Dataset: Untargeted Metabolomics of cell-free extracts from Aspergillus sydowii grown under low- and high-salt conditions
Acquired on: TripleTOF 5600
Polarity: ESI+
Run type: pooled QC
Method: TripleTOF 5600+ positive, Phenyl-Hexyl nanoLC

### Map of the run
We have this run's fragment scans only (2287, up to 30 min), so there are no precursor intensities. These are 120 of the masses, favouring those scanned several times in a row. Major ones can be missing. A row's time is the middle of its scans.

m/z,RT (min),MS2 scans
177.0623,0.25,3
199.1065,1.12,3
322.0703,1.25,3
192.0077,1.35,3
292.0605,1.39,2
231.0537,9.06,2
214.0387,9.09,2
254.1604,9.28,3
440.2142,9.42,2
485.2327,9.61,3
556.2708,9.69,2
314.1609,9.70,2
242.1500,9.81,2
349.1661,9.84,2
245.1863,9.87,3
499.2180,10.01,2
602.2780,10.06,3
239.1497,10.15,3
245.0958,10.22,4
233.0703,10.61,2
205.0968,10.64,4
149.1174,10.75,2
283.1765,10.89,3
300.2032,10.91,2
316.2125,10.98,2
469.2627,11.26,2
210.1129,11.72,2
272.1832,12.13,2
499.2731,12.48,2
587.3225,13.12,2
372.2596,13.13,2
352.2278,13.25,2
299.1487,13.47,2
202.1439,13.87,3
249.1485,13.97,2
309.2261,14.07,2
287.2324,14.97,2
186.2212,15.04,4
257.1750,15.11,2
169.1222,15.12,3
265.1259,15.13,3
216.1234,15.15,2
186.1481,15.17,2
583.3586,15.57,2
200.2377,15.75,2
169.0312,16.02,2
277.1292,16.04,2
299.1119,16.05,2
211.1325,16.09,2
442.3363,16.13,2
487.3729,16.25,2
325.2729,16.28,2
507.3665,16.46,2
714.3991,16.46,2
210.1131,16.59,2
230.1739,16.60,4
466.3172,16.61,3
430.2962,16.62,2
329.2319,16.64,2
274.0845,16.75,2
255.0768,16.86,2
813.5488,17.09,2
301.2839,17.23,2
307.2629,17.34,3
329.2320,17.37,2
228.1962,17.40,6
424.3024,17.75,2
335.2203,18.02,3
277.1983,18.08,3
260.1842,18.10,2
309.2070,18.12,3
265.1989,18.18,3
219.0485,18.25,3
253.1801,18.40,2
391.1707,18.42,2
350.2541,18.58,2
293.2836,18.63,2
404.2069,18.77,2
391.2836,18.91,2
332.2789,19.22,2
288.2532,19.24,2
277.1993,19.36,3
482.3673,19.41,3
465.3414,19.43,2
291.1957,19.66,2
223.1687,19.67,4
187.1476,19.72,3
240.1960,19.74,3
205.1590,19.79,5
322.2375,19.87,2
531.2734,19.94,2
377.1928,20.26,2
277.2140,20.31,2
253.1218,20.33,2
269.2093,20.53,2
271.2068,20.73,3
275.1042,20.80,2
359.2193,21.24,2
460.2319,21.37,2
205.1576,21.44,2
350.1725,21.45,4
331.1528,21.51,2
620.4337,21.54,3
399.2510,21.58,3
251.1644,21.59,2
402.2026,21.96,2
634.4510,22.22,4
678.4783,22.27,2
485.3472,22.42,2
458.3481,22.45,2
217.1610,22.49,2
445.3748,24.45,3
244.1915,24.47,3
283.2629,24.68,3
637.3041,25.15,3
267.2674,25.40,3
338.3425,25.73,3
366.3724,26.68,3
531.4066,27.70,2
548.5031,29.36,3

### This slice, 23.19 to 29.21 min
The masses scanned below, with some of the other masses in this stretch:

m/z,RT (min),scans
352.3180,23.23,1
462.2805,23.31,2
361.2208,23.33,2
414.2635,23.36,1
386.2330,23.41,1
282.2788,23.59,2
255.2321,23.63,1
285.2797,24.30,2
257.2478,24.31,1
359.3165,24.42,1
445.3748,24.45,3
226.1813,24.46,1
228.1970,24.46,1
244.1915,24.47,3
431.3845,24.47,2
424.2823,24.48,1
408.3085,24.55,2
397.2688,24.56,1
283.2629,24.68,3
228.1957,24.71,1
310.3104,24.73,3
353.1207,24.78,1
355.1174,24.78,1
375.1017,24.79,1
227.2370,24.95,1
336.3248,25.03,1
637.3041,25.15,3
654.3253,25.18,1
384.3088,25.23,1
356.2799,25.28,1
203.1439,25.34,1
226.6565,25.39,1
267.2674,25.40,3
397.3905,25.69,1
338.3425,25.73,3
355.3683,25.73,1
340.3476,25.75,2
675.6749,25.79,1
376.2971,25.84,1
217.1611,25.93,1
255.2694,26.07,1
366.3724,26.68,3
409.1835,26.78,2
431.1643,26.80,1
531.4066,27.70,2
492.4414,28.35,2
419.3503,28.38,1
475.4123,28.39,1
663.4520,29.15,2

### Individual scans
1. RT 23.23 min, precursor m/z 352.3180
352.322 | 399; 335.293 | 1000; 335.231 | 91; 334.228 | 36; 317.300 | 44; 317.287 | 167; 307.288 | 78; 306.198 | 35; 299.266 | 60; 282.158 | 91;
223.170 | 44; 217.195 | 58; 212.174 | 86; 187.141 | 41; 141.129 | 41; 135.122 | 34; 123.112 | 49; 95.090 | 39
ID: Best ion formula, uncertain: C22H42NO2+. This scan alone may not settle the call. (p = 0.74).
Annotated peaks:
- 141.129: C9H17O+
- 223.170: C14H23O2+
- 317.287: C22H37O+ loss of H2O + NH3
- 335.293: C22H39O2+ loss of NH3
- 352.322: precursor

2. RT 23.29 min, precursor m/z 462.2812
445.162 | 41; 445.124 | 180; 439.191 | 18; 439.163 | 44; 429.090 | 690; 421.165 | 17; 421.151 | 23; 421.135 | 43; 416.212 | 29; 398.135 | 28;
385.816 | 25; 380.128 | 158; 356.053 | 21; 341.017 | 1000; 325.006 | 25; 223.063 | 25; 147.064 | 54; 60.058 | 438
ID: Reads as siloxane background ion. (p = 0.95)

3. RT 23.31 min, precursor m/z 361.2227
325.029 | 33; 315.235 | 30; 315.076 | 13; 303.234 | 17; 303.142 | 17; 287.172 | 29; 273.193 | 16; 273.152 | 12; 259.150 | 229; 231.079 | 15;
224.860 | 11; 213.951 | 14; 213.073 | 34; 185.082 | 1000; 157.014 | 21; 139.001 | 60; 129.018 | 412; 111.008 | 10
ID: Level 2: Tributyl citrate | C18H32O7 | [M+H]+ | C(CC)COC(=O)CC(O)(CC(=O)OCCCC)C(=O)OCCCC. (Carboxylic acids and derivatives).
Annotated peaks:
- 111.008: C5H3O3+
- 129.018: C5H5O4+
- 157.014: C6H5O5+
- 185.082: C9H13O4+

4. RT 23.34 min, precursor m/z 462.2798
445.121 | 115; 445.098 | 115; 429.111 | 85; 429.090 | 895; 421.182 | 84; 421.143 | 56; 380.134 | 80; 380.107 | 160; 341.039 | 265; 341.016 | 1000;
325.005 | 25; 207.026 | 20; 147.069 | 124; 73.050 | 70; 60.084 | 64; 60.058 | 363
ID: Reads as siloxane background ion. (p = 0.95)

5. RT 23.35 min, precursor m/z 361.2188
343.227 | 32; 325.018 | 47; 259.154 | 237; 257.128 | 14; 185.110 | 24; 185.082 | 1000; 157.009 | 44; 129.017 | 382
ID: [M+H]+ of C18H32O7; probably Tributyl citrate, CCCCOC(=O)CC(O)(CC(=O)OCCCC)C(=O)OCCCC or a near isomer. (p = 0.87). Class: Carboxylic acids and derivatives.
Annotated peaks:
- 129.017: C5H5O4+
- 185.082: C9H13O4+
- 259.154: C13H23O5+
Chance of each structure for C18H32O7 [M+H]+:
- Tributyl citrate, CCCCOC(=O)CC(O)(CC(=O)OCCCC)C(=O)OCCCC: 45%
- tris(2-methylpropyl) 2-hydroxypropane-1,2,3-tricarboxylate, CC(C)COC(=O)CC(O)(CC(=O)OCC(C)C)C(=O)OCC(C)C: 5%
- not listed: 50%

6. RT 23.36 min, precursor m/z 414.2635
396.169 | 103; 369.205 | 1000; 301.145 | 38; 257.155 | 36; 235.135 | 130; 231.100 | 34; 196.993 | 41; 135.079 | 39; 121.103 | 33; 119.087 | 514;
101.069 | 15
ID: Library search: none. No confident formula. Neutral losses: C2H7N to 369.205. By mass alone: 119.087 C9H11+.

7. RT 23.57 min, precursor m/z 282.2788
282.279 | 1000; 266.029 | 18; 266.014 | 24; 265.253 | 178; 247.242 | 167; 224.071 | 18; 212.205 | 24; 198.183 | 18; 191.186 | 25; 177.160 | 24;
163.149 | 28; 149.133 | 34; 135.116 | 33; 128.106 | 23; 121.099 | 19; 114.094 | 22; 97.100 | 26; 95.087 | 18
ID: C18H36NO+; most likely C18H35NO as [M+H]+. No structure assigned. (p = 0.84).
Annotated peaks:
- 95.087: C7H11+
- 97.100: C7H13+
- 128.106: C7H14NO+
- 149.133: C11H17+
- 247.242: C18H31+ loss of H2O + NH3
- 265.253: C18H33O+ loss of NH3
- 282.279: precursor

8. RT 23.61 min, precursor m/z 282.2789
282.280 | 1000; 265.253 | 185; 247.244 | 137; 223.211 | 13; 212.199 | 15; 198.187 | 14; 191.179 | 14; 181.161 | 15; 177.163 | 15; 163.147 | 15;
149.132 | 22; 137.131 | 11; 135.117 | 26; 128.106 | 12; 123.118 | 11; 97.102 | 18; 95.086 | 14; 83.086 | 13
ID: Composition C18H36NO+; not identified further. (p = 0.99). Class: Fatty Acyls.
Annotated peaks:
- 83.086: C6H11+
- 95.086: C7H11+
- 97.102: C7H13+
- 123.118: C9H15+
- 128.106: C7H14NO+
- 135.117: C10H15+
- 149.132: C11H17+
- 181.161: C12H21O+
- 198.187: C12H24NO+ loss of C6H12
- 247.244: C18H31+ loss of H2O + NH3
- 265.253: C18H33O+ loss of NH3
- 282.280: precursor

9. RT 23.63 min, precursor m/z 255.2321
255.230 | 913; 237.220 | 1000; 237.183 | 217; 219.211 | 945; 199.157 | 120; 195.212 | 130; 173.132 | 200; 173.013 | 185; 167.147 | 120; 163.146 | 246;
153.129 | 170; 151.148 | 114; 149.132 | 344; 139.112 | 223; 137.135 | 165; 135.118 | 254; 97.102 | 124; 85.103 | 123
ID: Composition C16H31O2+; not identified further. (p = 1.00).
Annotated peaks:
- 97.102: C7H13+
- 135.118: C10H15+
- 137.135: C10H17+
- 139.112: C9H15O+
- 151.148: C11H19+
- 153.129: C10H17O+
- 195.212: C14H27+ loss of C2H4O2
- 219.211: C16H27+ loss of 2 H2O
- 237.220: C16H29O+ loss of H2O
- 255.230: precursor

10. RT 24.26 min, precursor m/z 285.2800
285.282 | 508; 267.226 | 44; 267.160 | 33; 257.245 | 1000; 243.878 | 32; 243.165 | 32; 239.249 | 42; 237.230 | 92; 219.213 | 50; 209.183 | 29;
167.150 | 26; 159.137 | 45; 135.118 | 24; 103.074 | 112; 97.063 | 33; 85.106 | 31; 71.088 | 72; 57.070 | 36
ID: Best ion formula, uncertain: C18H37O2+. This scan alone may not settle the call.

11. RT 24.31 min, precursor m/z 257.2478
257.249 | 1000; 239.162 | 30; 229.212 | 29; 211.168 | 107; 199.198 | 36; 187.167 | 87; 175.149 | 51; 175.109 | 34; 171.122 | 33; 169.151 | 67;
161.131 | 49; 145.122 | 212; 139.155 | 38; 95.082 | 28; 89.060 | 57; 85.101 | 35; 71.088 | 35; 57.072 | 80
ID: Best ion formula, uncertain: C16H33O2+.

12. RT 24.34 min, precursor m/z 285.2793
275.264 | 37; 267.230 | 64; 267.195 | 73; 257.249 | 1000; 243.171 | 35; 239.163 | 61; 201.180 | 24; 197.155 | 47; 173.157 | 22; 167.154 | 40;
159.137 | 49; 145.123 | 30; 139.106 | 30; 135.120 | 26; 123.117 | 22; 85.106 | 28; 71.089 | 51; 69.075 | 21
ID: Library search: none. Candidate ion formulas, none certain: C18H37O2+ 0.22. Neutral losses: C2H4 to 257.249.

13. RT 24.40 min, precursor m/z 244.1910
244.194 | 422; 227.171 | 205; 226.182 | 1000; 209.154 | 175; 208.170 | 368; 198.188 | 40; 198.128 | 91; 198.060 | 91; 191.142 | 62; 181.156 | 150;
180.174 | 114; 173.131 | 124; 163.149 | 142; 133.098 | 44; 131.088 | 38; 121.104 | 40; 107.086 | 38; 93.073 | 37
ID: C13H26NO3+; most likely C13H25NO3 as [M+H]+. No structure assigned. (p = 0.94).
Annotated peaks:
- 163.149: C12H19+
- 180.174: C12H22N+ loss of CH2O2 + H2O
- 208.170: C13H22NO+ loss of 2 H2O
- 209.154: C13H21O2+ loss of H2O + NH3
- 226.182: C13H24NO2+ loss of H2O
- 244.194: precursor
Chance of each structure for C13H25NO3 [M+H]+:
- N-Undecanoylglycine, CCCCCCCCCCC(=O)NCC(=O)O: 32%
- not listed: 68%

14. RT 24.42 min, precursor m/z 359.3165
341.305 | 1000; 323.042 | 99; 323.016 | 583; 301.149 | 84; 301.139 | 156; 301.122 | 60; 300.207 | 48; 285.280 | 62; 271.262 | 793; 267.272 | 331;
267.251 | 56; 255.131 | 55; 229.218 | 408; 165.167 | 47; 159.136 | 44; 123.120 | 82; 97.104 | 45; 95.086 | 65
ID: Tentatively the lipid MG 18:0 (C21H42O4, [M+H]+). (p = 0.60).
Annotated peaks:
- 95.086: C7H11+
- 229.218: C14H29O2+
- 271.262: C17H35O2+ loss of C4H8O2
- 285.280: C18H37O2+ loss of C3H6O2
- 341.305: C21H41O3+ loss of H2O

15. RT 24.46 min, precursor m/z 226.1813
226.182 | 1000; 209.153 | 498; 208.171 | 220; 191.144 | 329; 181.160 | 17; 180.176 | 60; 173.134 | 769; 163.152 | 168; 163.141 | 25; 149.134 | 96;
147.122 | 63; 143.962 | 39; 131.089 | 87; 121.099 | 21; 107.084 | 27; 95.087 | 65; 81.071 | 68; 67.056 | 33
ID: Elutes with scan 13, and together they fit one molecule, C13H25NO3, as [M+H]+ there and [M+H-H2O]+ here. The ion is then C13H24NO2+.
Annotated peaks:
- 67.056: C5H7+
- 81.071: C6H9+
- 95.087: C7H11+
- 149.134: C11H17+ loss of C2H7NO2
- 173.134: C13H17+ loss of 2 H2O + NH3
- 180.176: C12H22N+ loss of CH2O2
- 191.144: C13H19O+ loss of H2O + NH3
- 208.171: C13H22NO+ loss of H2O
- 209.153: C13H21O2+ loss of NH3
- 226.182: precursor

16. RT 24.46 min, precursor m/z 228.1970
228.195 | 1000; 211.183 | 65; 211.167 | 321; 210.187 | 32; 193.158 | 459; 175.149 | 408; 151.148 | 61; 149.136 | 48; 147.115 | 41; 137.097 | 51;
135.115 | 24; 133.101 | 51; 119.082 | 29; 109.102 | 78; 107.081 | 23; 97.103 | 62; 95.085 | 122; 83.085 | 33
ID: Composition C13H26NO2+; not identified further. (p = 1.00). Class: Fatty Acyls.
Annotated peaks:
- 83.085: C6H11+
- 95.085: C7H11+
- 97.103: C7H13+
- 109.102: C8H13+
- 133.101: C10H13+
- 151.148: C11H19+ loss of C2H7NO2
- 175.149: C13H19+ loss of 2 H2O + NH3
- 193.158: C13H21O+ loss of H2O + NH3
- 210.187: C13H24NO+ loss of H2O
- 228.195: precursor

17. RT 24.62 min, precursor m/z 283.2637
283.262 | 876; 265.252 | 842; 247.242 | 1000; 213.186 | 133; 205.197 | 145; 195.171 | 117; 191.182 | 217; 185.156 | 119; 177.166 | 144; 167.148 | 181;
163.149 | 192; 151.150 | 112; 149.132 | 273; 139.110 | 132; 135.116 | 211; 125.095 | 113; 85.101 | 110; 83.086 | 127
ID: Composition C18H35O2+; not identified further. (p = 1.00). Class: Fatty Acyls.
Annotated peaks:
- 83.086: C6H11+
- 85.101: C6H13+
- 135.116: C10H15+
- 149.132: C11H17+
- 151.150: C11H19+
- 205.197: C15H25+
- 213.186: C13H25O2+ loss of C5H10
- 247.242: C18H31+ loss of 2 H2O
- 265.252: C18H33O+ loss of H2O
- 283.262: precursor

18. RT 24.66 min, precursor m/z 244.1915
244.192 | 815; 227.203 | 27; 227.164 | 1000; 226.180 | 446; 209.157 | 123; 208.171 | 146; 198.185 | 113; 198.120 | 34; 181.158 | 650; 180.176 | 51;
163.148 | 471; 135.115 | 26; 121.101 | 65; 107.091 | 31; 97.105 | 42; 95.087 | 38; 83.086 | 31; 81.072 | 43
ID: Composition C13H26NO3+; not identified further. (p = 1.00).
Annotated peaks:
- 121.101: C9H13+
- 163.148: C12H19+
- 180.176: C12H22N+ loss of CH2O2 + H2O
- 181.158: C12H21O+ loss of CH5NO2
- 198.185: C12H24NO+ loss of CH2O2
- 208.171: C13H22NO+ loss of 2 H2O
- 226.180: C13H24NO2+ loss of H2O
- 227.164: C13H23O3+ loss of NH3
- 244.192: precursor
Chance of each structure for C13H25NO3 [M+H]+:
- 13-amino-13-oxotridecanoic acid, NC(=O)CCCCCCCCCCCC(=O)O (in silico): 11%
- not listed: 89%

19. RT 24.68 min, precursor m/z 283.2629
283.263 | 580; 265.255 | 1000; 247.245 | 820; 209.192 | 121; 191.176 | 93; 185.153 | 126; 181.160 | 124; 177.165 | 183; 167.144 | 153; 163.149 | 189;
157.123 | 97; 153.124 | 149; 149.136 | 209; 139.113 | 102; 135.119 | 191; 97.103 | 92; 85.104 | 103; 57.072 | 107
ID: Composition C18H35O2+; not identified further. (p = 1.00).
Annotated peaks:
- 97.103: C7H13+
- 135.119: C10H15+
- 139.113: C9H15O+
- 157.123: C9H17O2+
- 167.144: C11H19O+
- 181.160: C12H21O+
- 185.153: C11H21O2+ loss of C7H14
- 209.192: C14H25O+ loss of C4H10O
- 247.245: C18H31+ loss of 2 H2O
- 265.255: C18H33O+ loss of H2O
- 283.263: precursor

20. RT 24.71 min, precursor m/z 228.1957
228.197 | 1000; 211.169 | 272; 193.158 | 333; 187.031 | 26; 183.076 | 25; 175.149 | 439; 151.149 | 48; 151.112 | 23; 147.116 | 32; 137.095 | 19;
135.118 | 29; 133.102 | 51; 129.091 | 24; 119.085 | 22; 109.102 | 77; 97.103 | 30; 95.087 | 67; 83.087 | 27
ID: Composition C13H26NO2+; not identified further. (p = 1.00). Class: Fatty Acyls.
Annotated peaks:
- 83.087: C6H11+
- 95.087: C7H11+
- 97.103: C7H13+
- 109.102: C8H13+
- 119.085: C9H11+
- 129.091: C7H13O2+ loss of C6H13N
- 133.102: C10H13+
- 135.118: C10H15+
- 151.112: C10H15O+
- 151.149: C11H19+ loss of C2H7NO2
- 175.149: C13H19+ loss of 2 H2O + NH3
- 193.158: C13H21O+ loss of H2O + NH3
- 211.169: C13H23O2+ loss of NH3
- 228.197: precursor

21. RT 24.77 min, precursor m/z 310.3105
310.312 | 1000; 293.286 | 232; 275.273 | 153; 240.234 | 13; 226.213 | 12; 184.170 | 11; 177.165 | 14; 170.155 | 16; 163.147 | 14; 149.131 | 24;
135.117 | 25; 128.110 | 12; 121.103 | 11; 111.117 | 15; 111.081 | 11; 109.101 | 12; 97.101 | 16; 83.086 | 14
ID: Composition C20H40NO+; not identified further. (p = 0.98).
Annotated peaks:
- 83.086: C6H11+
- 97.101: C7H13+
- 109.101: C8H13+
- 111.081: C7H11O+
- 111.117: C8H15+
- 121.103: C9H13+
- 135.117: C10H15+
- 149.131: C11H17+
- 163.147: C12H19+
- 170.155: C10H20NO+
- 184.170: C11H22NO+
- 240.234: C15H30NO+ loss of C5H10
- 275.273: C20H35+ loss of H2O + NH3
- 293.286: C20H37O+ loss of NH3
- 310.312: precursor

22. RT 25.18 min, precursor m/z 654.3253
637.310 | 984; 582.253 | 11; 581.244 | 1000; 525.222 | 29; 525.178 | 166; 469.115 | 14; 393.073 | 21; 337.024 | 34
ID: Tentatively CC(C)(C)c1ccc(OP2(=O)OCC3(CO2)COP(=O)(Oc2ccc(C(C)(C)C)cc2C(C)(C)C)OC3)c(C(C)(C)C)c1 or a related isomer (C33H50O8P2, [M+NH4]+). (p = 0.51).
Annotated peaks:
- 525.178: C25H35O8P2+
- 581.244: C29H43O8P2+ loss of C4H11N
- 637.310: C33H51O8P2+ loss of NH3
Chance of each structure for C33H50O8P2 [M+NH4]+:
- CC(C)(C)c1ccc(OP2(=O)OCC3(CO2)COP(=O)(Oc2ccc(C(C)(C)C)cc2C(C)(C)C)OC3)c(C(C)(C)C)c1: 39%
- not listed: 61%

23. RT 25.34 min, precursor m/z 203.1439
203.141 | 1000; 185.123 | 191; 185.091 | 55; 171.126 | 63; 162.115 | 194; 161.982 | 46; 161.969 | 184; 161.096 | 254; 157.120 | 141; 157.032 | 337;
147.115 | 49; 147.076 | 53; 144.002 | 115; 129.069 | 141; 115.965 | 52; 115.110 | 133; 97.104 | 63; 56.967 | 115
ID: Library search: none. No confident formula.

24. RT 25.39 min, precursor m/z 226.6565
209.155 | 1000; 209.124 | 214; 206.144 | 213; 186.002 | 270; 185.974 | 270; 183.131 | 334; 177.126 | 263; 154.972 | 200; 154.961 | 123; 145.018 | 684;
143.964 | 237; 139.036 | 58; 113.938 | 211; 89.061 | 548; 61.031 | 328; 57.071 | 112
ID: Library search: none. No confident formula.

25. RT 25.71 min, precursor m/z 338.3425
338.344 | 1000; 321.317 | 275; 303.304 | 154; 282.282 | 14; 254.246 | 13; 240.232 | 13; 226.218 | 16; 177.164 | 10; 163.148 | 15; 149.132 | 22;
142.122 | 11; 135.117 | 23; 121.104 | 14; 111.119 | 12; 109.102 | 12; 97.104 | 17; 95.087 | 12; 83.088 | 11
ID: Composition C22H44NO+; not identified further. (p = 1.00). Class: Fatty Acyls.
Annotated peaks:
- 95.087: C7H11+
- 109.102: C8H13+
- 135.117: C10H15+
- 149.132: C11H17+
- 163.148: C12H19+
- 226.218: C14H28NO+
- 240.232: C15H30NO+ loss of C7H14
- 282.282: C18H36NO+ loss of C4H8
- 303.304: C22H39+ loss of H2O + NH3
- 321.317: C22H41O+ loss of NH3
- 338.344: precursor

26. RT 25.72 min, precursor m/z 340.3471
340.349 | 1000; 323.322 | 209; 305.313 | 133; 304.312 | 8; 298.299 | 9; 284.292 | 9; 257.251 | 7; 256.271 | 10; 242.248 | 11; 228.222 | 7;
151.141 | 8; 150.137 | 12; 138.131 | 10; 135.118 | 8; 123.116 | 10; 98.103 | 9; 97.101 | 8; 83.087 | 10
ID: C22H44NO+; most likely C22H43NO as [M+H]+. No structure assigned. The selected precursor is its M+2 isotope peak. (p = 0.74)

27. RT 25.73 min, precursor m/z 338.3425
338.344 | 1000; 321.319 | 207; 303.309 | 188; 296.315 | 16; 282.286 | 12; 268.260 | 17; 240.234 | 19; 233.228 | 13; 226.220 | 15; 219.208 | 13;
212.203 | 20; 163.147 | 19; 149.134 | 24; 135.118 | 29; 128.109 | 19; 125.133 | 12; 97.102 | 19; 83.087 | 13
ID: Composition C22H44NO+; not identified further. (p = 1.00).
Annotated peaks:
- 83.087: C6H11+
- 97.102: C7H13+
- 125.133: C9H17+
- 128.109: C7H14NO+
- 135.118: C10H15+
- 149.134: C11H17+
- 163.147: C12H19+
- 212.203: C13H26NO+
- 240.234: C15H30NO+ loss of C7H14
- 321.319: C22H41O+ loss of NH3
- 338.344: precursor

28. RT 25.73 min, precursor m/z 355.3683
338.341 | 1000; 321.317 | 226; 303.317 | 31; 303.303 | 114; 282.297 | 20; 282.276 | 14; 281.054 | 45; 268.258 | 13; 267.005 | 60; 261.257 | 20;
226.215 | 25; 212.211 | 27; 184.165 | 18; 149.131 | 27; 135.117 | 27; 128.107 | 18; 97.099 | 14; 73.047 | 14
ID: Composition C22H47N2O+; not identified further. This ion alone may not settle the call. (p = 0.98).
Annotated peaks:
- 338.341: C22H44NO+ loss of NH3

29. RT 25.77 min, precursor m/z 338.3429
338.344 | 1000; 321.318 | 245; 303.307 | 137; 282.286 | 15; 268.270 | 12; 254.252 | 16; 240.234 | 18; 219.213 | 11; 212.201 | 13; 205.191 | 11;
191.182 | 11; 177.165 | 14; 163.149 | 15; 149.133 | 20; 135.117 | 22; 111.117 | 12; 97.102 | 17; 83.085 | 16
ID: Composition C22H44NO+; not identified further. (p = 1.00). Class: Fatty Acyls.
Annotated peaks:
- 83.085: C6H11+
- 97.102: C7H13+
- 111.117: C8H15+
- 135.117: C10H15+
- 149.133: C11H17+
- 163.149: C12H19+
- 177.165: C13H21+
- 212.201: C13H26NO+
- 240.234: C15H30NO+ loss of C7H14
- 303.307: C22H39+ loss of H2O + NH3
- 321.318: C22H41O+ loss of NH3
- 338.344: precursor

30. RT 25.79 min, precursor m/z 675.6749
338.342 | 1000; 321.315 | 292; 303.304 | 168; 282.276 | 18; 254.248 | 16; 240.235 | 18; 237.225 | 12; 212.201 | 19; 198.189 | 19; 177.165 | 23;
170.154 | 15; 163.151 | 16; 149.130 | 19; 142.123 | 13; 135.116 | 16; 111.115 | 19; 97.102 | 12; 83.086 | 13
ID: Composition C44H87N2O2+; not identified further. (p = 0.98).
Annotated peaks:
- 321.315: C22H41O+
- 338.342: C22H44NO+

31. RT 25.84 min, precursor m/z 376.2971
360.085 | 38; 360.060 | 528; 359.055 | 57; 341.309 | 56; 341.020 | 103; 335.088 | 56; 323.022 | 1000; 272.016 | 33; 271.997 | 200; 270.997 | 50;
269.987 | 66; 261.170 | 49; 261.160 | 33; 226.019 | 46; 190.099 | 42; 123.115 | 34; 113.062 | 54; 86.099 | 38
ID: Composition C22H43KNO+; not identified further. This ion alone may not settle the call. Some main peaks are unassigned, so the spectrum may be mixed.

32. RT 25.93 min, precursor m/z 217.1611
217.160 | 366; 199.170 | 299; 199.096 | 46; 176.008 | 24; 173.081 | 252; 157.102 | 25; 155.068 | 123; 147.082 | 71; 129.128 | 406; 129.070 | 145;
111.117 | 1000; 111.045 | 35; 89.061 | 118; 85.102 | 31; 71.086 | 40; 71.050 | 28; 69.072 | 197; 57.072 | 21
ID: Best ion formula, uncertain: C15H21O+. (p = 0.79).
Annotated peaks:
- 111.117: C8H15+
- 129.070: C10H9+ loss of C5H12O
- 129.128: C8H17O+ loss of C7H4
- 147.082: C10H11O+ loss of C5H10
- 217.160: precursor

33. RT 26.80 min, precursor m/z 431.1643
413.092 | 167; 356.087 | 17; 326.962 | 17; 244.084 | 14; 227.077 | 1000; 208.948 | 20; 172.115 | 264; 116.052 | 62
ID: Best ion formula, uncertain: C22H24N4NaO4+. (p = 0.62)

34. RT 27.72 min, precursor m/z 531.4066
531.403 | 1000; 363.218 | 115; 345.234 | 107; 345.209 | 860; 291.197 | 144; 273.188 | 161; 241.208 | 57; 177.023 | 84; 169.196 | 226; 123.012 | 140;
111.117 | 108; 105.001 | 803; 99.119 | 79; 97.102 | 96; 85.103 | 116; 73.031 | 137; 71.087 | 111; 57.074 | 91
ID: Level 2: C30H58O5S | [M+H]+ | CCCCCCCCCCCCOC(=O)CCSCCC(=O)OCCCCCCC(O)CCCCC Chain isomers are possible. Class: Organic acids and derivatives > Carboxylic acids and derivatives.
Annotated peaks:
- 97.102: C7H13+
- 99.119: C7H15+
- 105.001: C3H5O2S+
- 111.117: C8H15+
- 123.012: C3H7O3S+
- 169.196: C12H25+
- 177.023: C6H9O4S+
- 345.209: C18H33O4S+
- 363.218: C18H35O5S+

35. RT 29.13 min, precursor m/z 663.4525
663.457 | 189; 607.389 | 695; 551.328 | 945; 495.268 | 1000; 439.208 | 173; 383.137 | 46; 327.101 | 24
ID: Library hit: Tris(2,4-di-tert-butylphenyl)phosphate; C42H63O4P; [M+H]+; c1(C(C)(C)C)cc(C(C)(C)C)ccc1OP(=O)(Oc1ccc(C(C)(C)C)cc1C(C)(C)C)Oc1ccc(C(C)(C)C)cc1C(C)(C)C. Class: Organic acids and derivatives / Organic phosphoric acids and derivatives.
Annotated peaks:
- 439.208: C26H32O4P+
- 495.268: C30H40O4P+
- 551.328: C34H48O4P+
- 607.389: C38H56O4P+ loss of C4H8
- 663.457: precursor

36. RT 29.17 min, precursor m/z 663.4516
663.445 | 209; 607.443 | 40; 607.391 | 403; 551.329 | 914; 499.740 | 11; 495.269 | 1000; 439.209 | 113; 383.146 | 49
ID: Putatively Tris(2,4-di-tert-butylphenyl)phosphate (C42H63O4P, [M+H]+): CC(C)(C)c1ccc(OP(=O)(Oc2ccc(C(C)(C)C)cc2C(C)(C)C)Oc2ccc(C(C)(C)C)cc2C(C)(C)C)c(C(C)(C)C)c1 Regioisomers cannot be ruled out by MS2. Compound class: Organic acids and derivatives / Organic phosphoric acids and derivatives.
Annotated peaks:
- 495.269: C30H40O4P+
- 551.329: C34H48O4P+
- 607.391: C38H56O4P+ loss of C4H8

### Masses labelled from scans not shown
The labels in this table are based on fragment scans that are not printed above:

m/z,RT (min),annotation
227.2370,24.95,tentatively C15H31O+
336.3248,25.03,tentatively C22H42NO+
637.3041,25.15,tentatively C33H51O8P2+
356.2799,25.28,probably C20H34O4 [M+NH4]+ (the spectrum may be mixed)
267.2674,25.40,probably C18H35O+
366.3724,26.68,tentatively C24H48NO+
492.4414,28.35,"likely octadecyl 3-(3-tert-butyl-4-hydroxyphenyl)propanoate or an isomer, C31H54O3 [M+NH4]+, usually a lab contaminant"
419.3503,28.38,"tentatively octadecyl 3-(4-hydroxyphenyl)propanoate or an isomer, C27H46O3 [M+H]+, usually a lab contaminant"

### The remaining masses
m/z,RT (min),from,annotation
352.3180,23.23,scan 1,tentatively C22H42NO2+
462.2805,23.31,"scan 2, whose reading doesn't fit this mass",unknown
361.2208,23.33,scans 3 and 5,"putatively Tributyl citrate, C18H32O7 [M+H]+, usually a lab contaminant"
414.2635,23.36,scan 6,unknown
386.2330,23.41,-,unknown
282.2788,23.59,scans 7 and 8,probably C18H35NO [M+H]+
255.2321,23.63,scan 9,C16H31O2+
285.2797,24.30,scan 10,tentatively C18H37O2+
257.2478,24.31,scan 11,tentatively C16H33O2+
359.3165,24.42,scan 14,"tentatively MG 18:0, C21H42O4 [M+H]+"
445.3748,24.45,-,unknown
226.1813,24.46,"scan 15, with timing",probably [M+H-H2O]+ of the molecule that gives 244.1915 (C13H25NO3)
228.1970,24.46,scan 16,C13H26NO2+
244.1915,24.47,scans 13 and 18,probably C13H25NO3 [M+H]+
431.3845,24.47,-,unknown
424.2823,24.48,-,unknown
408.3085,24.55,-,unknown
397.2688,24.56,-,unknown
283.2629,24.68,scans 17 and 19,C18H35O2+
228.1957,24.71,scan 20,C13H26NO2+
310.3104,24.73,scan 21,C20H40NO+
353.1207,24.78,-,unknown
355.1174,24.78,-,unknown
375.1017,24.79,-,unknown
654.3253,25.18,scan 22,"tentatively CC(C)(C)c1ccc(OP2(=O)OCC3(CO2)COP(=O)(Oc2ccc(C(C)(C)C)cc2C(C)(C)C)OC3)c(C(C)(C)C)c1 or an isomer, C33H50O8P2 [M+NH4]+, usually a lab contaminant"
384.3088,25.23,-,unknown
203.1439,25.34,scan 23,unknown
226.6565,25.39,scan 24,unknown
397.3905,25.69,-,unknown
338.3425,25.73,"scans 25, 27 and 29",C22H44NO+
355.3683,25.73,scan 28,probably C22H47N2O+
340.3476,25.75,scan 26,perhaps an isotope peak of C22H44NO+
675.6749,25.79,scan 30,C44H87N2O2+
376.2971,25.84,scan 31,probably C22H43KNO+ (the spectrum may be mixed)
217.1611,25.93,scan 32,tentatively C15H21O+
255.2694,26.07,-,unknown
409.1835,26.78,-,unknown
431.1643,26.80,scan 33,tentatively C22H24N4NaO4+
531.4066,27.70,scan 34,"putatively CCCCCCCCCCCCOC(=O)CCSCCC(=O)OCCCCCCC(O)CCCCC or an isomer, C30H58O5S [M+H]+, usually a lab contaminant"
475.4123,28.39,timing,"probably [M+H]+ of the molecule that gives 492.4414 (C31H54O3), usually a lab contaminant"
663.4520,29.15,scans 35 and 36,"putatively Tris(2,4-di-tert-butylphenyl)phosphate, C42H63O4P [M+H]+, usually a lab contaminant"

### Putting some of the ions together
- At 24.47 min, 2 masses probably come from one molecule, C13H25NO3: 244.1915 [M+H]+ and 226.1813 [M+H-H2O]+.
- At 28.35 min, 2 masses probably come from one molecule, likely octadecyl 3-(3-tert-butyl-4-hydroxyphenyl)propanoate or an isomer (C31H54O3), usually a lab contaminant: 492.4414 [M+NH4]+ and 475.4123 [M+H]+.